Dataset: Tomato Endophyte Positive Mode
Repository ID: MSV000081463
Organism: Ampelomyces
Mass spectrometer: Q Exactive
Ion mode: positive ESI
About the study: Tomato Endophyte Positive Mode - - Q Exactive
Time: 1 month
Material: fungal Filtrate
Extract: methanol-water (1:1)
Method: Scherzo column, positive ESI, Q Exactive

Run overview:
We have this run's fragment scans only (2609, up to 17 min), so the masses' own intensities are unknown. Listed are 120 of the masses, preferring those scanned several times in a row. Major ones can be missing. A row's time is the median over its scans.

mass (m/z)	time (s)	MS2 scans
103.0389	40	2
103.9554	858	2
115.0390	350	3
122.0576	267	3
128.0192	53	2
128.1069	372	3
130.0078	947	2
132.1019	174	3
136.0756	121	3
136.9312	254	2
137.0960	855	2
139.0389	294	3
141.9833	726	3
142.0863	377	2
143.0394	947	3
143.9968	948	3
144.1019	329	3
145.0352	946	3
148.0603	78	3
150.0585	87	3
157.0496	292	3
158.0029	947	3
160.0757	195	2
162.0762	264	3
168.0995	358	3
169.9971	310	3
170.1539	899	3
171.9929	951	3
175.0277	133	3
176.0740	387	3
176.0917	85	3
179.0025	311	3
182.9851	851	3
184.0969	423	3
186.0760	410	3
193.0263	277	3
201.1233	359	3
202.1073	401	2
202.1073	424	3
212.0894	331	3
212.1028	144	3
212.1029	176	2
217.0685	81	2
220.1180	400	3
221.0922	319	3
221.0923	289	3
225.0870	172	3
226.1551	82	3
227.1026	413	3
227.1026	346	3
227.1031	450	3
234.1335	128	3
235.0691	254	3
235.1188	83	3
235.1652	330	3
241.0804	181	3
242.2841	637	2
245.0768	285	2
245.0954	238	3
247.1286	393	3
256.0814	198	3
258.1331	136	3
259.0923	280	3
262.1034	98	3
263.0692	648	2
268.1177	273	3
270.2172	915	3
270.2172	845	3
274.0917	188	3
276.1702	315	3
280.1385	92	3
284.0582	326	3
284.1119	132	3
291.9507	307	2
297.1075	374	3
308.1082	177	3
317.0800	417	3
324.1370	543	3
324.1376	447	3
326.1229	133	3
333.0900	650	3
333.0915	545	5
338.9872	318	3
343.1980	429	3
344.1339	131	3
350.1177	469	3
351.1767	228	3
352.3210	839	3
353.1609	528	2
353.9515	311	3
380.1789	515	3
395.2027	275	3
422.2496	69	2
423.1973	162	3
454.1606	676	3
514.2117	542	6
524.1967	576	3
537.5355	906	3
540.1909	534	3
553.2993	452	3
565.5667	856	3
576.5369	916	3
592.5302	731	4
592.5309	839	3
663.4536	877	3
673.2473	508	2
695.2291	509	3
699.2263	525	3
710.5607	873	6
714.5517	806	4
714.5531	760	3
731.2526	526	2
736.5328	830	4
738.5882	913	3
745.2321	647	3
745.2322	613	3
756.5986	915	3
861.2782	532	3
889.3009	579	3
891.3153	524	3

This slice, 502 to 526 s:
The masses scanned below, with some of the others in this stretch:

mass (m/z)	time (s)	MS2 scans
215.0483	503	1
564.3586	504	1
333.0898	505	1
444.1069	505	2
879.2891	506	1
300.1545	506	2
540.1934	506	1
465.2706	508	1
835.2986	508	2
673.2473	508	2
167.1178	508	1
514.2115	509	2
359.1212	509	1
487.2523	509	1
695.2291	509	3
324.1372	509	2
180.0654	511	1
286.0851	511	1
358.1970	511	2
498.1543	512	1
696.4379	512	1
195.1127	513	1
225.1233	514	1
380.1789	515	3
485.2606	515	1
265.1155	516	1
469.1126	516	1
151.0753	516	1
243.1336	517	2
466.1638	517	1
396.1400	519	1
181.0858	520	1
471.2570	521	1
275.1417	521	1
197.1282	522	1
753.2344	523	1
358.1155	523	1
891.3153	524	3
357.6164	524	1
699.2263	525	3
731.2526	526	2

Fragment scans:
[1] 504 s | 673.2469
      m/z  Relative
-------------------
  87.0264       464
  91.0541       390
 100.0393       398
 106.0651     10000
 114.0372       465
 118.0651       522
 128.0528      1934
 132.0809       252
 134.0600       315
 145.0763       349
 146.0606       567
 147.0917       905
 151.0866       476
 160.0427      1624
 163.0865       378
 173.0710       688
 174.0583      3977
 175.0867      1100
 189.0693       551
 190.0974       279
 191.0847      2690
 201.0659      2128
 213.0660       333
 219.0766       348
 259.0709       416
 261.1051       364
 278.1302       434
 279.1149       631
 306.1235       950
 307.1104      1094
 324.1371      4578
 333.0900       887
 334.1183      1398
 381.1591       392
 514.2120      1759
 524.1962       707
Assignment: Tentatively CC1(C)SC(CNC(=O)C(NC(=O)C(NC(=O)C(N)c2ccccc2)C2NC(C(=O)O)C(C)(C)S2)c2ccccc2)NC1C(=O)O or a related isomer (C31H40N6O7S2, [M+H]+). Confidence 0.52.
Ranked candidates for C31H40N6O7S2 [M+H]+:
  CC1(C)SC(CNC(=O)C(NC(=O)C(NC(=O)C(N)c2ccccc2)C2NC(C(=O)O)C(C)(C)S2)c2ccccc2)NC1C(=O)O 0.41
  none of these 0.59

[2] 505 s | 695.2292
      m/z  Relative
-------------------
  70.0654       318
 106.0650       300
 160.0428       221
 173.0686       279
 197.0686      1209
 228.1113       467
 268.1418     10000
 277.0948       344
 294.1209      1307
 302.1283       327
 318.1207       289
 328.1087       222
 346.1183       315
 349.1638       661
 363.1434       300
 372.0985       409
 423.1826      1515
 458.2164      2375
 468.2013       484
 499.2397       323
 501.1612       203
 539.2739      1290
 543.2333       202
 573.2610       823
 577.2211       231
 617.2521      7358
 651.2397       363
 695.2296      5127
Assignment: Comes out with scan 1, and the two masses fit one molecule, C31H40N6O7S2, as [M+H]+ there and [M+Na]+ here. That would make the ion C31H40N6NaO7S2+.
Ranked candidates for C31H40N6O7S2 [M+Na]+:
  CC1(C)SC(CNC(=O)C(NC(=O)C(NC(=O)C(N)c2ccccc2)C2NC(C(=O)O)C(C)(C)S2)c2ccccc2)NC1C(=O)O 0.48
  CN(C(=O)C(NC(=O)C(NC(=O)C(N)c1ccccc1)C1NC(C(=O)O)C(C)(C)S1)c1ccccc1)C1NC(C(=O)O)C(C)(C)S1 0.07
  none of these 0.45

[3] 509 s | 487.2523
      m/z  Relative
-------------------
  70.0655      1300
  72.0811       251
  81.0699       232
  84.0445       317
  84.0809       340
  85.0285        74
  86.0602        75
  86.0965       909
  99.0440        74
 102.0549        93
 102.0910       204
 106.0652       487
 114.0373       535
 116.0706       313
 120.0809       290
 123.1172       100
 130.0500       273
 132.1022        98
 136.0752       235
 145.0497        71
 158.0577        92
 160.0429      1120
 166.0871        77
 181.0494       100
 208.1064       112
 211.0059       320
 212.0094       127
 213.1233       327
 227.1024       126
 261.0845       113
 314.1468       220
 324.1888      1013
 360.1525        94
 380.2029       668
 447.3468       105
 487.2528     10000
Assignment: C23H36N4NaO6+; most likely C23H36N4O6 as [M+Na]+. No structure assigned. Confidence 0.91. Likely class: Polypeptides. This ion alone may not settle the call.

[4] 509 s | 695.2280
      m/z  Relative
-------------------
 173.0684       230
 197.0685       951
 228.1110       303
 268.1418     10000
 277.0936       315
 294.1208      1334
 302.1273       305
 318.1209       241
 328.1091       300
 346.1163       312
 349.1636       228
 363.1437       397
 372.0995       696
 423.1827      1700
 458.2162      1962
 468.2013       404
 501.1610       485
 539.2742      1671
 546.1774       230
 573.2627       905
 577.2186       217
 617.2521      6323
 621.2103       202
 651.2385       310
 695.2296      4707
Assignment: Appears at about the same time as scan 1, and together they fit one molecule, C31H40N6O7S2, as [M+H]+ there and [M+Na]+ here. That would make the ion C31H40N6NaO7S2+.
Ranked candidates for C31H40N6O7S2 [M+Na]+:
  CC1(C)SC(CNC(=O)C(NC(=O)C(NC(=O)C(N)c2ccccc2)C2NC(C(=O)O)C(C)(C)S2)c2ccccc2)NC1C(=O)O 0.48
  CN(C(=O)C(NC(=O)C(NC(=O)C(N)c1ccccc1)C1NC(C(=O)O)C(C)(C)S1)c1ccccc1)C1NC(C(=O)O)C(C)(C)S1 0.07
  none of these 0.45

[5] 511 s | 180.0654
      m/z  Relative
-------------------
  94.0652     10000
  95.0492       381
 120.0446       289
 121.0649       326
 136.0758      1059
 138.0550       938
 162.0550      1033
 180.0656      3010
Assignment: Level 2: 4-Acetamidobenzoic acid | C9H9NO3 | [M+H]+ | c1(NC(C)=O)ccc(C(=O)O)cc1 A positional isomer or stereoisomer could give the same spectrum. Compound class: Benzene and substituted derivatives.

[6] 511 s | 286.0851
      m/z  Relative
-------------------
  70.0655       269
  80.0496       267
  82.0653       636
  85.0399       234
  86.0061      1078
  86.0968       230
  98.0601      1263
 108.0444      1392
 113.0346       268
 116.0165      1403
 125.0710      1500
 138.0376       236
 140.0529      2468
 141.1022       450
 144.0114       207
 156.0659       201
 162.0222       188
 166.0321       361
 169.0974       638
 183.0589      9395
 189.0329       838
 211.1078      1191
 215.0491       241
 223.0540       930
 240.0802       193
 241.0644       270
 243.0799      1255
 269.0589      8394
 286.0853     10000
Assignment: Best ion formula, uncertain: C11H16N3O4S+. Confidence 0.50.

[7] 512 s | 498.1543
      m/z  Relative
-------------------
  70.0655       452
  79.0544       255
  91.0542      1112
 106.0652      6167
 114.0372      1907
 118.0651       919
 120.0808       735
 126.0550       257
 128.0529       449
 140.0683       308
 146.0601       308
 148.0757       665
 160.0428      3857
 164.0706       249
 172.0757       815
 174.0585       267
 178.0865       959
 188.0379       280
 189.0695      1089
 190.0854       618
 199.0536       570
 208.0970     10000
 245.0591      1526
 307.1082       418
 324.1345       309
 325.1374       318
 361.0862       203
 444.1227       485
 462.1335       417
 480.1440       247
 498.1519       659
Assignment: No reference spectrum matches. Formula candidates: C21H28N3O9S+ 0.30. Fragments with one fitting formula: 120.0808 C8H10N+, 118.0651 C8H8N+, 106.0652 C7H8N+, 91.0542 C7H7+.

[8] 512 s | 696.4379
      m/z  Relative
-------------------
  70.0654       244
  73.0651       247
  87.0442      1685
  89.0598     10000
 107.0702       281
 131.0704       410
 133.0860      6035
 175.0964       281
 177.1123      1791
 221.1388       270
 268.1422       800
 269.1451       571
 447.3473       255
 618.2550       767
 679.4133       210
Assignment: Likely HO-PEG15-OH, OCCOCCOCCOCCOCCOCCOCCOCCOCCOCCOCCOCCOCCOCCOCCO (C30H62O16, [M+NH4]+). Confidence 0.88. Likely class: Organooxygen compounds.
Ranked candidates for C30H62O16 [M+NH4]+:
  HO-PEG15-OH, OCCOCCOCCOCCOCCOCCOCCOCCOCCOCCOCCOCCOCCOCCOCCO 0.88
  none of these 0.12

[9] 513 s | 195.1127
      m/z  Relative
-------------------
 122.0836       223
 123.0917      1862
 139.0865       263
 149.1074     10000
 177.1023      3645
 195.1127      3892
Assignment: The ion is C10H15N2O2+. Confidence 0.99.
Ranked candidates for C10H14N2O2 [M+H]+:
  3-ethyl-4-(1H-imidazol-5-ylmethyl)oxolan-2-one, CCC1C(=O)OCC1Cc1cnc[nH]1 0.11
  Laccarin, CC(O)=C1C(O)=NC2C1=NCCC2C 0.07
  3-(4,5,6,7-tetrahydro-1H-benzimidazol-2-yl)propanoic acid, O=C(O)CCc1nc2c([nH]1)CCCC2 0.04
  none of these 0.78

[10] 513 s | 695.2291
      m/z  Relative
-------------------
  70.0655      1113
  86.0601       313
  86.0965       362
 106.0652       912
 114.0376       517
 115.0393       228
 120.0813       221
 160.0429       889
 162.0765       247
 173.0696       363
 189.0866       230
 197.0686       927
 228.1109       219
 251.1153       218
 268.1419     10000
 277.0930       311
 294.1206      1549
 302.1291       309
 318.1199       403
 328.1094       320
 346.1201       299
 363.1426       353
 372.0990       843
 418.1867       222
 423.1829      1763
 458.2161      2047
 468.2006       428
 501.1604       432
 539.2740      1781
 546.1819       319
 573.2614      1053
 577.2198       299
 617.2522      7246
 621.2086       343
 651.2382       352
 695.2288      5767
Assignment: Elutes with scan 1, and the two masses fit one molecule, C31H40N6O7S2, as [M+H]+ there and [M+Na]+ here. So this ion is probably C31H40N6NaO7S2+.
Ranked candidates for C31H40N6O7S2 [M+Na]+:
  CC1(C)SC(CNC(=O)C(NC(=O)C(NC(=O)C(N)c2ccccc2)C2NC(C(=O)O)C(C)(C)S2)c2ccccc2)NC1C(=O)O 0.48
  CN(C(=O)C(NC(=O)C(NC(=O)C(N)c1ccccc1)C1NC(C(=O)O)C(C)(C)S1)c1ccccc1)C1NC(C(=O)O)C(C)(C)S1 0.07
  none of these 0.45

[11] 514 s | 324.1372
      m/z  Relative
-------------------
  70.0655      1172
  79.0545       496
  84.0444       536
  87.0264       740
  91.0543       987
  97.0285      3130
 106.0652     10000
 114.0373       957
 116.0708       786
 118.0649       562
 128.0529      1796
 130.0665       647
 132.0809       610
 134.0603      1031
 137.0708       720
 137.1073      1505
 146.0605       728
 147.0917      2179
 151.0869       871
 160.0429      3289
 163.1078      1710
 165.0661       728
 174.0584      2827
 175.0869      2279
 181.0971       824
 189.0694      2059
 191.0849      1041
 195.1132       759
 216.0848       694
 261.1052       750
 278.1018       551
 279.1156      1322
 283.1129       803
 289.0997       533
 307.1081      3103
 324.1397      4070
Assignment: The ion is C15H22N3O3S+. Confidence 1.00. Likely class: Carboxylic acids and derivatives.

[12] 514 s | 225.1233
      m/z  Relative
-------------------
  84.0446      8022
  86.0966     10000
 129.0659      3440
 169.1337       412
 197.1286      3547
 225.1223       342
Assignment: The ion is C11H17N2O3+. Confidence 1.00. Likely class: Carboxylic acids and derivatives.
Ranked candidates:
  Pyroglutamylleucine, CC(C)CC(NC(=O)C1CCC(=O)N1)C(=O)O as [M+H-H2O]+ 0.14
  CC(C)CC1NC(=O)C(CCC(=O)O)NC1=O as [M+H-H2O]+ 0.13
  CC(C)CC1NC(=O)C2CC(=O)CN2C1=O as [M+H]+ (in silico) 0.03
  none of these 0.70

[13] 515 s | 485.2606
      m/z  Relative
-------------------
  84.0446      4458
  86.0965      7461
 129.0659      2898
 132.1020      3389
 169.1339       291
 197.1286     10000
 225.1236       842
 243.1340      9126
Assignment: Best ion formula, uncertain: C22H37N4O8+. Confidence 0.90. Likely class: Carboxylic acids and derivatives.

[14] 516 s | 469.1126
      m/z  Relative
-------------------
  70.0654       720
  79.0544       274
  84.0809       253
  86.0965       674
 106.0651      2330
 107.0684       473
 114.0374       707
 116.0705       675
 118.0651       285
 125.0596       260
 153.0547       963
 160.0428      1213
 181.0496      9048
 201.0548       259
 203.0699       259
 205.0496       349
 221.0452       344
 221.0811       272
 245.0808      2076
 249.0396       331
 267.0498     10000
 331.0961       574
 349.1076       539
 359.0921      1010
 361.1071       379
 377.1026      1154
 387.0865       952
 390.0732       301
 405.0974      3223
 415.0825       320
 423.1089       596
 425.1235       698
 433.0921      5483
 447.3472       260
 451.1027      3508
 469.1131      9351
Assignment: Best ion formula, uncertain: C24H21O10+. Confidence 0.79.

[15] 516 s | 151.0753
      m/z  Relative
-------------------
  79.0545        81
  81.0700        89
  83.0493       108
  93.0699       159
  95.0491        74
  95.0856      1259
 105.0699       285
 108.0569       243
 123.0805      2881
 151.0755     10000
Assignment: Level 3: related to the [M+H]+ ion of 4-Methylcatechol, Cc1ccc(O)c(O)c1, with +C2H2 (+26.0157 Da). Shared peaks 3, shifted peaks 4. That gives C9H10O2 ([M+H]+). Probably C2H2 more (two carbons and a double bond); the site is not known. The formula is firmer than the structure.

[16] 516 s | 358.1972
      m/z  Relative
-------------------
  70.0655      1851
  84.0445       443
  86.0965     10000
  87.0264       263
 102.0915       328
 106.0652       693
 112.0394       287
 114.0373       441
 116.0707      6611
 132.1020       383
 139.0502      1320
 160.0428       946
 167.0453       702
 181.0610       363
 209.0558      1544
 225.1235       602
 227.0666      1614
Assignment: C16H28N3O6+; most likely C16H27N3O6 as [M+H]+. No structure assigned. Confidence 0.93. Likely class: Carboxylic acids and derivatives.
Ranked candidates for C16H27N3O6 [M+H]+:
  CCC(C)C(NC(=O)C(CO)NC(C)=O)C(=O)N1CCCC1C(=O)O (in silico) 0.12
  none of these 0.88

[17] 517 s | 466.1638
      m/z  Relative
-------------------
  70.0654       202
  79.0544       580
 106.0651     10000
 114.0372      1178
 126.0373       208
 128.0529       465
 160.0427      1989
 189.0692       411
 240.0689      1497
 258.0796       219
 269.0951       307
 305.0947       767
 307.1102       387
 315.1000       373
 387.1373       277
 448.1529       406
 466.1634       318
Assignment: Likely bacampicillin, CCOC(=O)OC(C)OC(=O)C1N2C(=O)C(NC(=O)C(N)c3ccccc3)C2SC1(C)C or a close isomer (C21H27N3O7S, [M+H]+). Confidence 0.82.
Ranked candidates for C21H27N3O7S [M+H]+:
  bacampicillin, CCOC(=O)OC(C)OC(=O)C1N2C(=O)C(NC(=O)C(N)c3ccccc3)C2SC1(C)C 0.48
  none of these 0.52

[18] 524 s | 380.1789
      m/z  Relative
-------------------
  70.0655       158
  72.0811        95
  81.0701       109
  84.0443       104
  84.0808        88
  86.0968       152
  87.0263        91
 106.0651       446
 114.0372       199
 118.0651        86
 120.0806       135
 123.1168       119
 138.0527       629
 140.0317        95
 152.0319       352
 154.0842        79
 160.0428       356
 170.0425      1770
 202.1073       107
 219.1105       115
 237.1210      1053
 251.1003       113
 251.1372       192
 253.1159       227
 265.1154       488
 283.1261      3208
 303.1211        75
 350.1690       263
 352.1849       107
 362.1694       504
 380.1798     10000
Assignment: Appears at about the same time as scan 16, and together they fit one molecule, C16H27N3O6, as [M+H]+ there and [M+Na]+ here. So this ion is probably C16H27N3NaO6+.

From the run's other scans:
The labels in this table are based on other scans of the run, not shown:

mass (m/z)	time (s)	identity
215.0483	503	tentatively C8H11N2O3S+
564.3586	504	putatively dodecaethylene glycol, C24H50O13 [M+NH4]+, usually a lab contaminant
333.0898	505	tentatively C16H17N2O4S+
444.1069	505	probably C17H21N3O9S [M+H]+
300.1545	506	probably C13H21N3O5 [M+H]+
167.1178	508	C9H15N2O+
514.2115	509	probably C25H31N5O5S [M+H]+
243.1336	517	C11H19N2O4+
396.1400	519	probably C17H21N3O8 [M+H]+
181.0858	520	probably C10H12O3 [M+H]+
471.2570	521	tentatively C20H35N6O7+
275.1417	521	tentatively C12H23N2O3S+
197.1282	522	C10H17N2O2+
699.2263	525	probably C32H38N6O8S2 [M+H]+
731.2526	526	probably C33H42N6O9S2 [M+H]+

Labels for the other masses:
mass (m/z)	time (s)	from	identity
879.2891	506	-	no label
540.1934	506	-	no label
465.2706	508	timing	probably [M+H]+ of the molecule that gives 487.2523 (C23H36N4O6)
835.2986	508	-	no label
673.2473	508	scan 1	tentatively CC1(C)SC(CNC(=O)C(NC(=O)C(NC(=O)C(N)c2ccccc2)C2NC(C(=O)O)C(C)(C)S2)c2ccccc2)NC1C(=O)O or an isomer, C31H40N6O7S2 [M+H]+
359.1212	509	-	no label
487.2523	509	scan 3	probably C23H36N4O6 [M+Na]+
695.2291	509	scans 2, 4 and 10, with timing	probably [M+Na]+ of the molecule that gives 673.2473 (C31H40N6O7S2)
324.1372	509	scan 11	C15H22N3O3S+
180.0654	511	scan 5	putatively 4-Acetamidobenzoic acid, C9H9NO3 [M+H]+
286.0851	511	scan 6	tentatively C11H16N3O4S+
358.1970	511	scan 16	probably C16H27N3O6 [M+H]+
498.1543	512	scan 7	no label
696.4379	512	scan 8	likely HO-PEG15-OH, C30H62O16 [M+NH4]+, usually a lab contaminant
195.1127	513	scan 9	C10H15N2O2+
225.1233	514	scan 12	C11H17N2O3+
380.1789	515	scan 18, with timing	probably [M+Na]+ of the molecule that gives 358.1970 (C16H27N3O6)
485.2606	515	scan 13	tentatively C22H37N4O8+
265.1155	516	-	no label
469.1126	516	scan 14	tentatively C24H21O10+
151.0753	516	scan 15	probably C9H10O2 [M+H]+
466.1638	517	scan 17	likely bacampicillin or an isomer, C21H27N3O7S [M+H]+
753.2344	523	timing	probably [M+Na]+ of the molecule that gives 731.2526 (C33H42N6O9S2)
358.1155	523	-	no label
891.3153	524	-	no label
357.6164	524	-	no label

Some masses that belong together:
- At 508 s, 2 masses probably come from one molecule, tentatively CC1(C)SC(CNC(=O)C(NC(=O)C(NC(=O)C(N)c2ccccc2)C2NC(C(=O)O)C(C)(C)S2)c2ccccc2)NC1C(=O)O or an isomer (C31H40N6O7S2): 673.2473 [M+H]+ and 695.2291 [M+Na]+.
- At 509 s, 2 masses probably come from one molecule, C23H36N4O6: 487.2523 [M+Na]+ and 465.2706 [M+H]+.
- At 511 s, 2 masses probably come from one molecule, C16H27N3O6: 358.1970 [M+H]+ and 380.1789 [M+Na]+.
- At 526 s, 2 masses probably come from one molecule, C33H42N6O9S2: 731.2526 [M+H]+ and 753.2344 [M+Na]+.